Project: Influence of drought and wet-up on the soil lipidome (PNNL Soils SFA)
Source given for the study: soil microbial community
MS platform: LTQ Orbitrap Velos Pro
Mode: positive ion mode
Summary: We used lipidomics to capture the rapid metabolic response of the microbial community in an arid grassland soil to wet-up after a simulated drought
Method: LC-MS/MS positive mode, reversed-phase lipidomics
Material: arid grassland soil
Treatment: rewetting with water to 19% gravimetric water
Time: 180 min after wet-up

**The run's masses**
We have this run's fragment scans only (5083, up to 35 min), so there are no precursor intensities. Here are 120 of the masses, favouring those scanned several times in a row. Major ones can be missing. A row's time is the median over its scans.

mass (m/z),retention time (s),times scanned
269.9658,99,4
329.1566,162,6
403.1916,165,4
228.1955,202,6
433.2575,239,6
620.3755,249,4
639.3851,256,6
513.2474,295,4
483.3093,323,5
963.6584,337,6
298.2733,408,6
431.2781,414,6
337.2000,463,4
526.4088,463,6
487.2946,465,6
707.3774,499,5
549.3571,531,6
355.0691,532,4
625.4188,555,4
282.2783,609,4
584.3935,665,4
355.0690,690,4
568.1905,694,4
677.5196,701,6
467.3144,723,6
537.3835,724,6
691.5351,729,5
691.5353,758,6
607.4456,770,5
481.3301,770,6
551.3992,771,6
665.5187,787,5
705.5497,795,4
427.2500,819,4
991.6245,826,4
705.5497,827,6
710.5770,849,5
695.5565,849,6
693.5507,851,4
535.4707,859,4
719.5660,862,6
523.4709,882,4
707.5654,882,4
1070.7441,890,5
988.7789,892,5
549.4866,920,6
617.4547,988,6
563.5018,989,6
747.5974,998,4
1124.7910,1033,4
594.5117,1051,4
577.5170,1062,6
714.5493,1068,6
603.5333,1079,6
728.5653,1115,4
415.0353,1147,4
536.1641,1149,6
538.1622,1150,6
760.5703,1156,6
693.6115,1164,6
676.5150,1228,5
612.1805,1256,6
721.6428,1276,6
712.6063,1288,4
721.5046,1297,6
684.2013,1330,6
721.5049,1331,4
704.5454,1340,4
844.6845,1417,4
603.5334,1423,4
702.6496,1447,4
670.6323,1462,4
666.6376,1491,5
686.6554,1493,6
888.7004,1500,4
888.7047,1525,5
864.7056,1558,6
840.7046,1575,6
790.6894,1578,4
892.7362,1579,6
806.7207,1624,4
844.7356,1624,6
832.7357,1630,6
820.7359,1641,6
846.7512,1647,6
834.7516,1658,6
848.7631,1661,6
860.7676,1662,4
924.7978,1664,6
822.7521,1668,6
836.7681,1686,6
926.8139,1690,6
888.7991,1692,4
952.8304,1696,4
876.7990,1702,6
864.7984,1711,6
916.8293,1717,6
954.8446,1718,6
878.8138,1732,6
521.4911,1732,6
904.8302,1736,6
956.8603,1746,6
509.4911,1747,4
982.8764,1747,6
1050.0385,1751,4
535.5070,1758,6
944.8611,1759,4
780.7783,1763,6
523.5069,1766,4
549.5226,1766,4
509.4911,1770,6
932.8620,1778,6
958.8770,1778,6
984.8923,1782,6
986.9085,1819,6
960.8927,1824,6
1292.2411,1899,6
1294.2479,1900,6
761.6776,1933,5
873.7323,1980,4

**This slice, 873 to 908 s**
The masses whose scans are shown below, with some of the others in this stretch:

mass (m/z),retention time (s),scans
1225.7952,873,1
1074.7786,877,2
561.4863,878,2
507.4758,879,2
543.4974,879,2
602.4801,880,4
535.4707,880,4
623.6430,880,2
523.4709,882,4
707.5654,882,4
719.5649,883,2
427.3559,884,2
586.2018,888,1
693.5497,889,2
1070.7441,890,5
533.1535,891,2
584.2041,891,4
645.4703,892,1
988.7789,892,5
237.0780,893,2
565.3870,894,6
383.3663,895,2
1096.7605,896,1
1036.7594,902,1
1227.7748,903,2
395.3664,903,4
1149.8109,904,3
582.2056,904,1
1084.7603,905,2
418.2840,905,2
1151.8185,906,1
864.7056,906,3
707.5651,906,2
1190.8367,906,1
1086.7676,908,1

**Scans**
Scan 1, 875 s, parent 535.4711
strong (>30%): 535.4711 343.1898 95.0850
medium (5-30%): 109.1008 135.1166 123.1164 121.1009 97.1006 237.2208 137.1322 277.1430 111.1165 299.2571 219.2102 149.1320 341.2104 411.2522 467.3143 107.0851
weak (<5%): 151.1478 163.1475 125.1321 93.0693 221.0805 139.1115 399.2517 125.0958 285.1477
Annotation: Small ions: 163.1475 C12H19+, 151.1478 C11H19+, 149.1320 C11H17+, 139.1115 C9H15O+, 137.1322 C10H17+, 135.1166 C10H15+, 125.1321 C9H17+, 125.0958 C8H13O+, 123.1164 C9H15+, 121.1009 C9H13+, 111.1165 C8H15+, 109.1008 C8H13+, 107.0851 C8H11+, 97.1006 C7H13+, 95.0850 C7H11+, 93.0693 C7H9+. No confident formula. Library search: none.

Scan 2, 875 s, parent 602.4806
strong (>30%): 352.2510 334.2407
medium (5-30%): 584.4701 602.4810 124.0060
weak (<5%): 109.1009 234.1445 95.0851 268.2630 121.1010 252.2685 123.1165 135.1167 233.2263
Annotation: Ion formula probably C34H68NO5S+. A better scan would help confirm this.
Fragment ions: 124.0060 = C2H6NO3S+; 334.2407 = C17H36NO3S+; 352.2510 = C17H38NO4S+; 584.4701 = C34H66NO4S+ (loss of H2O); 602.4810 = C34H68NO5S+ precursor

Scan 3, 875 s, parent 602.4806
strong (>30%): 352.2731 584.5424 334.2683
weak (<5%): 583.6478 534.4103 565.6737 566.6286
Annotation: Ion formula probably C34H68NO5S+. A better scan would help confirm this. Some main peaks are unassigned, so the spectrum may be mixed.

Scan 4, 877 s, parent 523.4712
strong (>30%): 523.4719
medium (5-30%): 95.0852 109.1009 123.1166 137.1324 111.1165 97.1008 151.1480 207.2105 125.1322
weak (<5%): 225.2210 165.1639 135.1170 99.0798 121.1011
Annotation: Ion formula probably C33H63O4+.
Fragment ions: 95.0852 = C7H11+; 97.1008 = C7H13+; 109.1009 = C8H13+; 111.1165 = C8H15+; 123.1166 = C9H15+; 125.1322 = C9H17+; 137.1324 = C10H17+; 151.1480 = C11H19+; 165.1639 = C12H21+; 207.2105 = C15H27+; 225.2210 = C15H29O+; 523.4719 = C33H63O4+ precursor

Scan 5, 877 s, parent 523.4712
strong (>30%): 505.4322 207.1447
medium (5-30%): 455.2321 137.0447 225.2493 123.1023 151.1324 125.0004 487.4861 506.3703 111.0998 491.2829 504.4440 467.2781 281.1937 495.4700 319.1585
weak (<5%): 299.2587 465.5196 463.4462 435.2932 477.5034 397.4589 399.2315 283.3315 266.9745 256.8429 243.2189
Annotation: Composition C33H63O4+; not identified further. A better scan would help confirm this.

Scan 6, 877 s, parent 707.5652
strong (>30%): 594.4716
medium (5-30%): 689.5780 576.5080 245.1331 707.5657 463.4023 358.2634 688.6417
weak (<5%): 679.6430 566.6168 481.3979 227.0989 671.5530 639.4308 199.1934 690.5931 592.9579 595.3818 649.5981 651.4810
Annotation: Ranked ion formulas (unconfirmed): C38H80N2O7P+, score 0.10. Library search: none.

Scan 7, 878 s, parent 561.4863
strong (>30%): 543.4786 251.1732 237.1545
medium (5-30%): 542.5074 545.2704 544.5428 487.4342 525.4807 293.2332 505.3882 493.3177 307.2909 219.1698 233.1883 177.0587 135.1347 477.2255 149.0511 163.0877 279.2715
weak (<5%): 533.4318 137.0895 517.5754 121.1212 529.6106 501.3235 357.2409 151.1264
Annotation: Ion formula probably C36H65O4+.

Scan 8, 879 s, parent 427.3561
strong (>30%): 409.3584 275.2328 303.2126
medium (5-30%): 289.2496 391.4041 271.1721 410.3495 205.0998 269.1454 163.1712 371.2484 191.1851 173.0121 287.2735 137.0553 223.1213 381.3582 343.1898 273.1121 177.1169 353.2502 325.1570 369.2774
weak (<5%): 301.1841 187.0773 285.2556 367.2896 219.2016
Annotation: Ion formula probably C29H47O2+. Some main peaks are unassigned, so the spectrum may be mixed.

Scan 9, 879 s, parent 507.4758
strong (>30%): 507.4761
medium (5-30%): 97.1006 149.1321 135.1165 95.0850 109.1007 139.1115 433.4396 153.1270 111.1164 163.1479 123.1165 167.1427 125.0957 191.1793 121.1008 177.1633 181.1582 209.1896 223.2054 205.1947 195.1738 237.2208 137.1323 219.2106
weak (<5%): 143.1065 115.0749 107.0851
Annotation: Ranked ion formulas (unconfirmed): C33H63O3+, score 0.87. If C33H63O3+: fragment formulas: 433.4396 C30H57O+, 237.2208 C16H29O+, 223.2054 C15H27O+, 219.2106 C16H27+, 209.1896 C14H25O+, 205.1947 C15H25+, 195.1738 C13H23O+, 191.1793 C14H23+, 181.1582 C12H21O+, 177.1633 C13H21+, 167.1427 C11H19O+, 163.1479 C12H19+, 153.1270 C10H17O+, 149.1321 C11H17+, 143.1065 C8H15O2+, 139.1115 C9H15O+, 137.1323 C10H17+, 135.1165 C10H15+, 125.0957 C8H13O+, 123.1165 C9H15+, 121.1008 C9H13+, 115.0749 C6H11O2+, 111.1164 C8H15+, 109.1007 C8H13+, 107.0851 C8H11+, 97.1006 C7H13+, 95.0850 C7H11+. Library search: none. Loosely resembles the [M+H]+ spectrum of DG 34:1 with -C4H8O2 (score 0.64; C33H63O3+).

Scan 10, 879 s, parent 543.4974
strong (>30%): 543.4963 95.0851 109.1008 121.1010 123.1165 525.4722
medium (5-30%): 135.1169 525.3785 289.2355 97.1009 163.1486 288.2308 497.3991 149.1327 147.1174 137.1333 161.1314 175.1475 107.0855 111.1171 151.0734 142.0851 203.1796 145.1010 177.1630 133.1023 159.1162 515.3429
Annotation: Small ions: 163.1486 C12H19+, 161.1314 C12H17+, 159.1162 C12H15+, 149.1327 C11H17+, 145.1010 C11H13+, 135.1169 C10H15+, 123.1165 C9H15+, 121.1010 C9H13+, 111.1171 C8H15+, 109.1008 C8H13+, 107.0855 C8H11+, 97.1009 C7H13+, 95.0851 C7H11+. No confident formula. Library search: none.

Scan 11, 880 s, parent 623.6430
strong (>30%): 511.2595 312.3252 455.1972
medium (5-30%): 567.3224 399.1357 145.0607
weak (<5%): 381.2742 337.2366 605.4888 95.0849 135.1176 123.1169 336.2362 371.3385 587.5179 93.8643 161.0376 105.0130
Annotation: Ion formula probably C40H83N2O2+. A better scan would help confirm this. Some main peaks are unassigned, so the spectrum may be mixed.

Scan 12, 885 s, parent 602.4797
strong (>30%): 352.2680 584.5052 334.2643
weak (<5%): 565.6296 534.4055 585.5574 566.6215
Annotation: Ion formula probably C34H68NO5S+. A better scan would help confirm this. Some main peaks are unassigned, so the spectrum may be mixed.

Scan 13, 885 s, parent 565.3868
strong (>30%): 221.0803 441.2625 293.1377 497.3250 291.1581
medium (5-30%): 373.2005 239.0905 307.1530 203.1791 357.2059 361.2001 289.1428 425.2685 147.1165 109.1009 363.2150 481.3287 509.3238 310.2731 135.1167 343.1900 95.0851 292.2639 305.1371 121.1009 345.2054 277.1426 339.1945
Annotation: Likely formula C36H52O5 ([M+H]+, ion C36H53O5+).
Possible structures for C36H52O5 [M+H]+ (probability): CCC(C)C(=O)C12C(=O)C3=C(OC(C)(C)C4OC34)C(CC=C(C)C)(CC(CC=C(C)C)C1(C)CCC=C(C)C)C2=O (in silico): 14%; something else: 86%
Fragment ions: 95.0851 = C7H11+; 109.1009 = C8H13+; 121.1009 = C9H13+; 135.1167 = C10H15+; 147.1165 = C11H15+; 203.1791 = C15H23+; 221.0803 = C12H13O4+; 239.0905 = C12H15O5+; 277.1426 = C16H21O4+; 289.1428 = C17H21O4+; 291.1581 = C17H23O4+; 293.1377 = C16H21O5+; 305.1371 = C17H21O5+; 307.1530 = C17H23O5+; 339.1945 = C22H27O3+; 343.1900 = C21H27O4+; 345.2054 = C21H29O4+; 357.2059 = C22H29O4+; 361.2001 = C21H29O5+; 363.2150 = C21H31O5+; 373.2005 = C22H29O5+ (loss of C14H24); 425.2685 = C27H37O4+ (loss of C9H16O); 441.2625 = C27H37O5+ (loss of C9H16); 481.3287 = C31H45O4+ (loss of C5H8O); 497.3250 = C31H45O5+ (loss of C5H8); 509.3238 = C32H45O5+ (loss of C4H8)

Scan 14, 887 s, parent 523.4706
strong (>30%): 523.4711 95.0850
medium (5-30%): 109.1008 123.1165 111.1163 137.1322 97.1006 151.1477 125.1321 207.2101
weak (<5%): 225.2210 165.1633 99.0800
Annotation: Ion formula probably C33H63O4+.
Fragment ions: 95.0850 = C7H11+; 97.1006 = C7H13+; 109.1008 = C8H13+; 111.1163 = C8H15+; 123.1165 = C9H15+; 125.1321 = C9H17+; 137.1322 = C10H17+; 151.1477 = C11H19+; 165.1633 = C12H21+; 207.2101 = C15H27+; 225.2210 = C15H29O+; 523.4711 = C33H63O4+ precursor

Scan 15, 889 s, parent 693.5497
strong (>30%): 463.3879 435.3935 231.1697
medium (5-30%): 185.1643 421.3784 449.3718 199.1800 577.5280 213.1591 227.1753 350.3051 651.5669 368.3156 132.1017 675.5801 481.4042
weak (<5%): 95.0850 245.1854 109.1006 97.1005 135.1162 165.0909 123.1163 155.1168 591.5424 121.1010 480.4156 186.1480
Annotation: Small ions: 132.1017 C6H14NO2+. Ranked ion formulas (unconfirmed): C39H73N4O6+, score 0.09. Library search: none.

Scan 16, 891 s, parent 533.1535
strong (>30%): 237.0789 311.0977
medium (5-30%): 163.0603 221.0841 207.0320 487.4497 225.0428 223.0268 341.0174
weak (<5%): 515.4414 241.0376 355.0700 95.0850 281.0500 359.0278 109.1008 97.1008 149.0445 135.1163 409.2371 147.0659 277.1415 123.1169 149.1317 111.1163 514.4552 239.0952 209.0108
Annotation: Ranked ion formulas (unconfirmed): C20H29N4O11S+, score 0.12. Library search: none.

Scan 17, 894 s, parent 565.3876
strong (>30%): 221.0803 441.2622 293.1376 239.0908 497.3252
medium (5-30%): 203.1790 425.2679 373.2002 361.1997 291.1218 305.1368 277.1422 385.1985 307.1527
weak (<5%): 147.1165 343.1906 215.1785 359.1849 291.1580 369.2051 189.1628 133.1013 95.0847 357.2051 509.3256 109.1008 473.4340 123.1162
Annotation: Likely formula C36H52O5 ([M+H]+, ion C36H53O5+).
Possible structures for C36H52O5 [M+H]+ (probability): CCC(C)C(=O)C12C(=O)C3=C(OC(C)(C)C4OC34)C(CC=C(C)C)(CC(CC=C(C)C)C1(C)CCC=C(C)C)C2=O (in silico): 14%; something else: 86%
Fragment ions: 147.1165 = C11H15+; 203.1790 = C15H23+; 215.1785 = C16H23+; 221.0803 = C12H13O4+; 239.0908 = C12H15O5+; 277.1422 = C16H21O4+; 291.1218 = C16H19O5+; 291.1580 = C17H23O4+; 293.1376 = C16H21O5+; 305.1368 = C17H21O5+; 307.1527 = C17H23O5+; 343.1906 = C21H27O4+; 359.1849 = C21H27O5+; 361.1997 = C21H29O5+; 373.2002 = C22H29O5+ (loss of C14H24); 385.1985 = C23H29O5+ (loss of C13H24); 425.2679 = C27H37O4+ (loss of C9H16O); 441.2622 = C27H37O5+ (loss of C9H16); 497.3252 = C31H45O5+ (loss of C5H8)

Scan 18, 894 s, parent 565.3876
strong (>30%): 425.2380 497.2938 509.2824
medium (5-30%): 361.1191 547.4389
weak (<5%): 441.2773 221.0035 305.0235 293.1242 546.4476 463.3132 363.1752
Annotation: Ion formula probably C36H53O5+. A better scan would help confirm this. Some main peaks are unassigned, so the spectrum may be mixed.

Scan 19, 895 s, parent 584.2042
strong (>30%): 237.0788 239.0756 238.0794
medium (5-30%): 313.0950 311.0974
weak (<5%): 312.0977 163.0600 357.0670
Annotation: Ranked ion formulas (unconfirmed): C29H34N3O8S+, score 0.08. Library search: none.

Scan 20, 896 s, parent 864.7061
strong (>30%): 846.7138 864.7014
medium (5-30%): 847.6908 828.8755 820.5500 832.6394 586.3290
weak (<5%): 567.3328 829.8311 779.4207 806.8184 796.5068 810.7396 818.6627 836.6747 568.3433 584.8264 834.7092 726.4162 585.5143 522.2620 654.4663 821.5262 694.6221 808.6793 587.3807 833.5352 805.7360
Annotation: Ion formula probably C55H94NO6+. Some main peaks are unassigned, so the spectrum may be mixed.

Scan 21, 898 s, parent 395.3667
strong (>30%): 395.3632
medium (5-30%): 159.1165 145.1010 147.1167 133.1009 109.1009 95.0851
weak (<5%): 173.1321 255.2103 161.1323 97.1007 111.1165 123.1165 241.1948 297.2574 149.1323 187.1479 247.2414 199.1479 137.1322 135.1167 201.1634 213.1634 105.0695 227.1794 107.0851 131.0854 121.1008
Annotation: Ranked ion formulas (unconfirmed): C29H47+, score 0.85. If C29H47+: assigned product ions: 297.2574 C22H33+, 255.2103 C19H27+, 247.2414 C18H31+, 241.1948 C18H25+, 227.1794 C17H23+, 213.1634 C16H21+, 201.1634 C15H21+, 199.1479 C15H19+, 187.1479 C14H19+, 173.1321 C13H17+, 161.1323 C12H17+, 159.1165 C12H15+, 149.1323 C11H17+, 147.1167 C11H15+, 145.1010 C11H13+, 137.1322 C10H17+, 135.1167 C10H15+, 133.1009 C10H13+, 131.0854 C10H11+, 123.1165 C9H15+, 121.1008 C9H13+, 111.1165 C8H15+, 109.1009 C8H13+, 107.0851 C8H11+, 105.0695 C8H9+, 97.1007 C7H13+, 95.0851 C7H11+. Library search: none.

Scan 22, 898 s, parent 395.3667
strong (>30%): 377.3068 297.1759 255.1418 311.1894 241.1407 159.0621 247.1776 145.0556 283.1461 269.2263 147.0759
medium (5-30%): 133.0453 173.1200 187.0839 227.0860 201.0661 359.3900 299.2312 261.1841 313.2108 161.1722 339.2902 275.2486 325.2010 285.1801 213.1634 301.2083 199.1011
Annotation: Ion formula probably C29H47+. A better scan would help confirm this. Some main peaks are unassigned, so the spectrum may be mixed.

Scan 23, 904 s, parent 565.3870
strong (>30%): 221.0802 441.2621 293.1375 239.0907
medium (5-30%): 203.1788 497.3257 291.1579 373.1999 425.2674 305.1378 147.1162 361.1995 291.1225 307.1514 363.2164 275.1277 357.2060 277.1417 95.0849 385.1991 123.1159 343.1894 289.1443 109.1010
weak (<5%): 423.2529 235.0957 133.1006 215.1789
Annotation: Likely formula C36H52O5 ([M+H]+, ion C36H53O5+).
Possible structures for C36H52O5 [M+H]+ (probability): CCC(C)C(=O)C12C(=O)C3=C(OC(C)(C)C4OC34)C(CC=C(C)C)(CC(CC=C(C)C)C1(C)CCC=C(C)C)C2=O (in silico): 14%; something else: 86%
Fragment ions: 95.0849 = C7H11+; 109.1010 = C8H13+; 123.1159 = C9H15+; 133.1006 = C10H13+; 147.1162 = C11H15+; 203.1788 = C15H23+; 215.1789 = C16H23+; 221.0802 = C12H13O4+; 235.0957 = C13H15O4+; 239.0907 = C12H15O5+; 275.1277 = C16H19O4+; 277.1417 = C16H21O4+; 289.1443 = C17H21O4+; 291.1225 = C16H19O5+; 291.1579 = C17H23O4+; 293.1375 = C16H21O5+; 305.1378 = C17H21O5+; 343.1894 = C21H27O4+; 357.2060 = C22H29O4+; 361.1995 = C21H29O5+; 363.2164 = C21H31O5+; 373.1999 = C22H29O5+ (loss of C14H24); 385.1991 = C23H29O5+ (loss of C13H24); 423.2529 = C27H35O4+ (loss of C9H18O); 425.2674 = C27H37O4+ (loss of C9H16O); 441.2621 = C27H37O5+ (loss of C9H16); 497.3257 = C31H45O5+ (loss of C5H8)

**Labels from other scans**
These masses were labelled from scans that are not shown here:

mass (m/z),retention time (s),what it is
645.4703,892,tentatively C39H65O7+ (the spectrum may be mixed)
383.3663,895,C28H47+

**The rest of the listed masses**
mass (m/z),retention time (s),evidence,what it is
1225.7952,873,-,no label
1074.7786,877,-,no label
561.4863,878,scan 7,tentatively C36H65O4+
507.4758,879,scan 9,no label
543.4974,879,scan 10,no label
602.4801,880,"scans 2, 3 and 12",tentatively C34H68NO5S+
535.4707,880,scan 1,no label
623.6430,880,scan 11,tentatively C40H83N2O2+ (the spectrum may be mixed)
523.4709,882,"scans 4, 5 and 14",tentatively C33H63O4+
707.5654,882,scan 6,no label
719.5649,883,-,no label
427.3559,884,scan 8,tentatively C29H47O2+ (the spectrum may be mixed)
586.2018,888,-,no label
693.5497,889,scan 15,no label
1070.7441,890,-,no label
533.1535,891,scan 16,no label
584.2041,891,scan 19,no label
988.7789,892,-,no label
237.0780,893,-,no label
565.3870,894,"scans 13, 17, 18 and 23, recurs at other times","probably C36H52O5 [M+H]+ (perhaps background, or a peak's tail)"
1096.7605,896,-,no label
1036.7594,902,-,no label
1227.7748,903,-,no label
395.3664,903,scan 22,tentatively C29H47+ (the spectrum may be mixed)
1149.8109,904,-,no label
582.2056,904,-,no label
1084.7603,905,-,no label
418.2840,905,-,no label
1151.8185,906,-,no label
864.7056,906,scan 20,tentatively C55H94NO6+ (the spectrum may be mixed)
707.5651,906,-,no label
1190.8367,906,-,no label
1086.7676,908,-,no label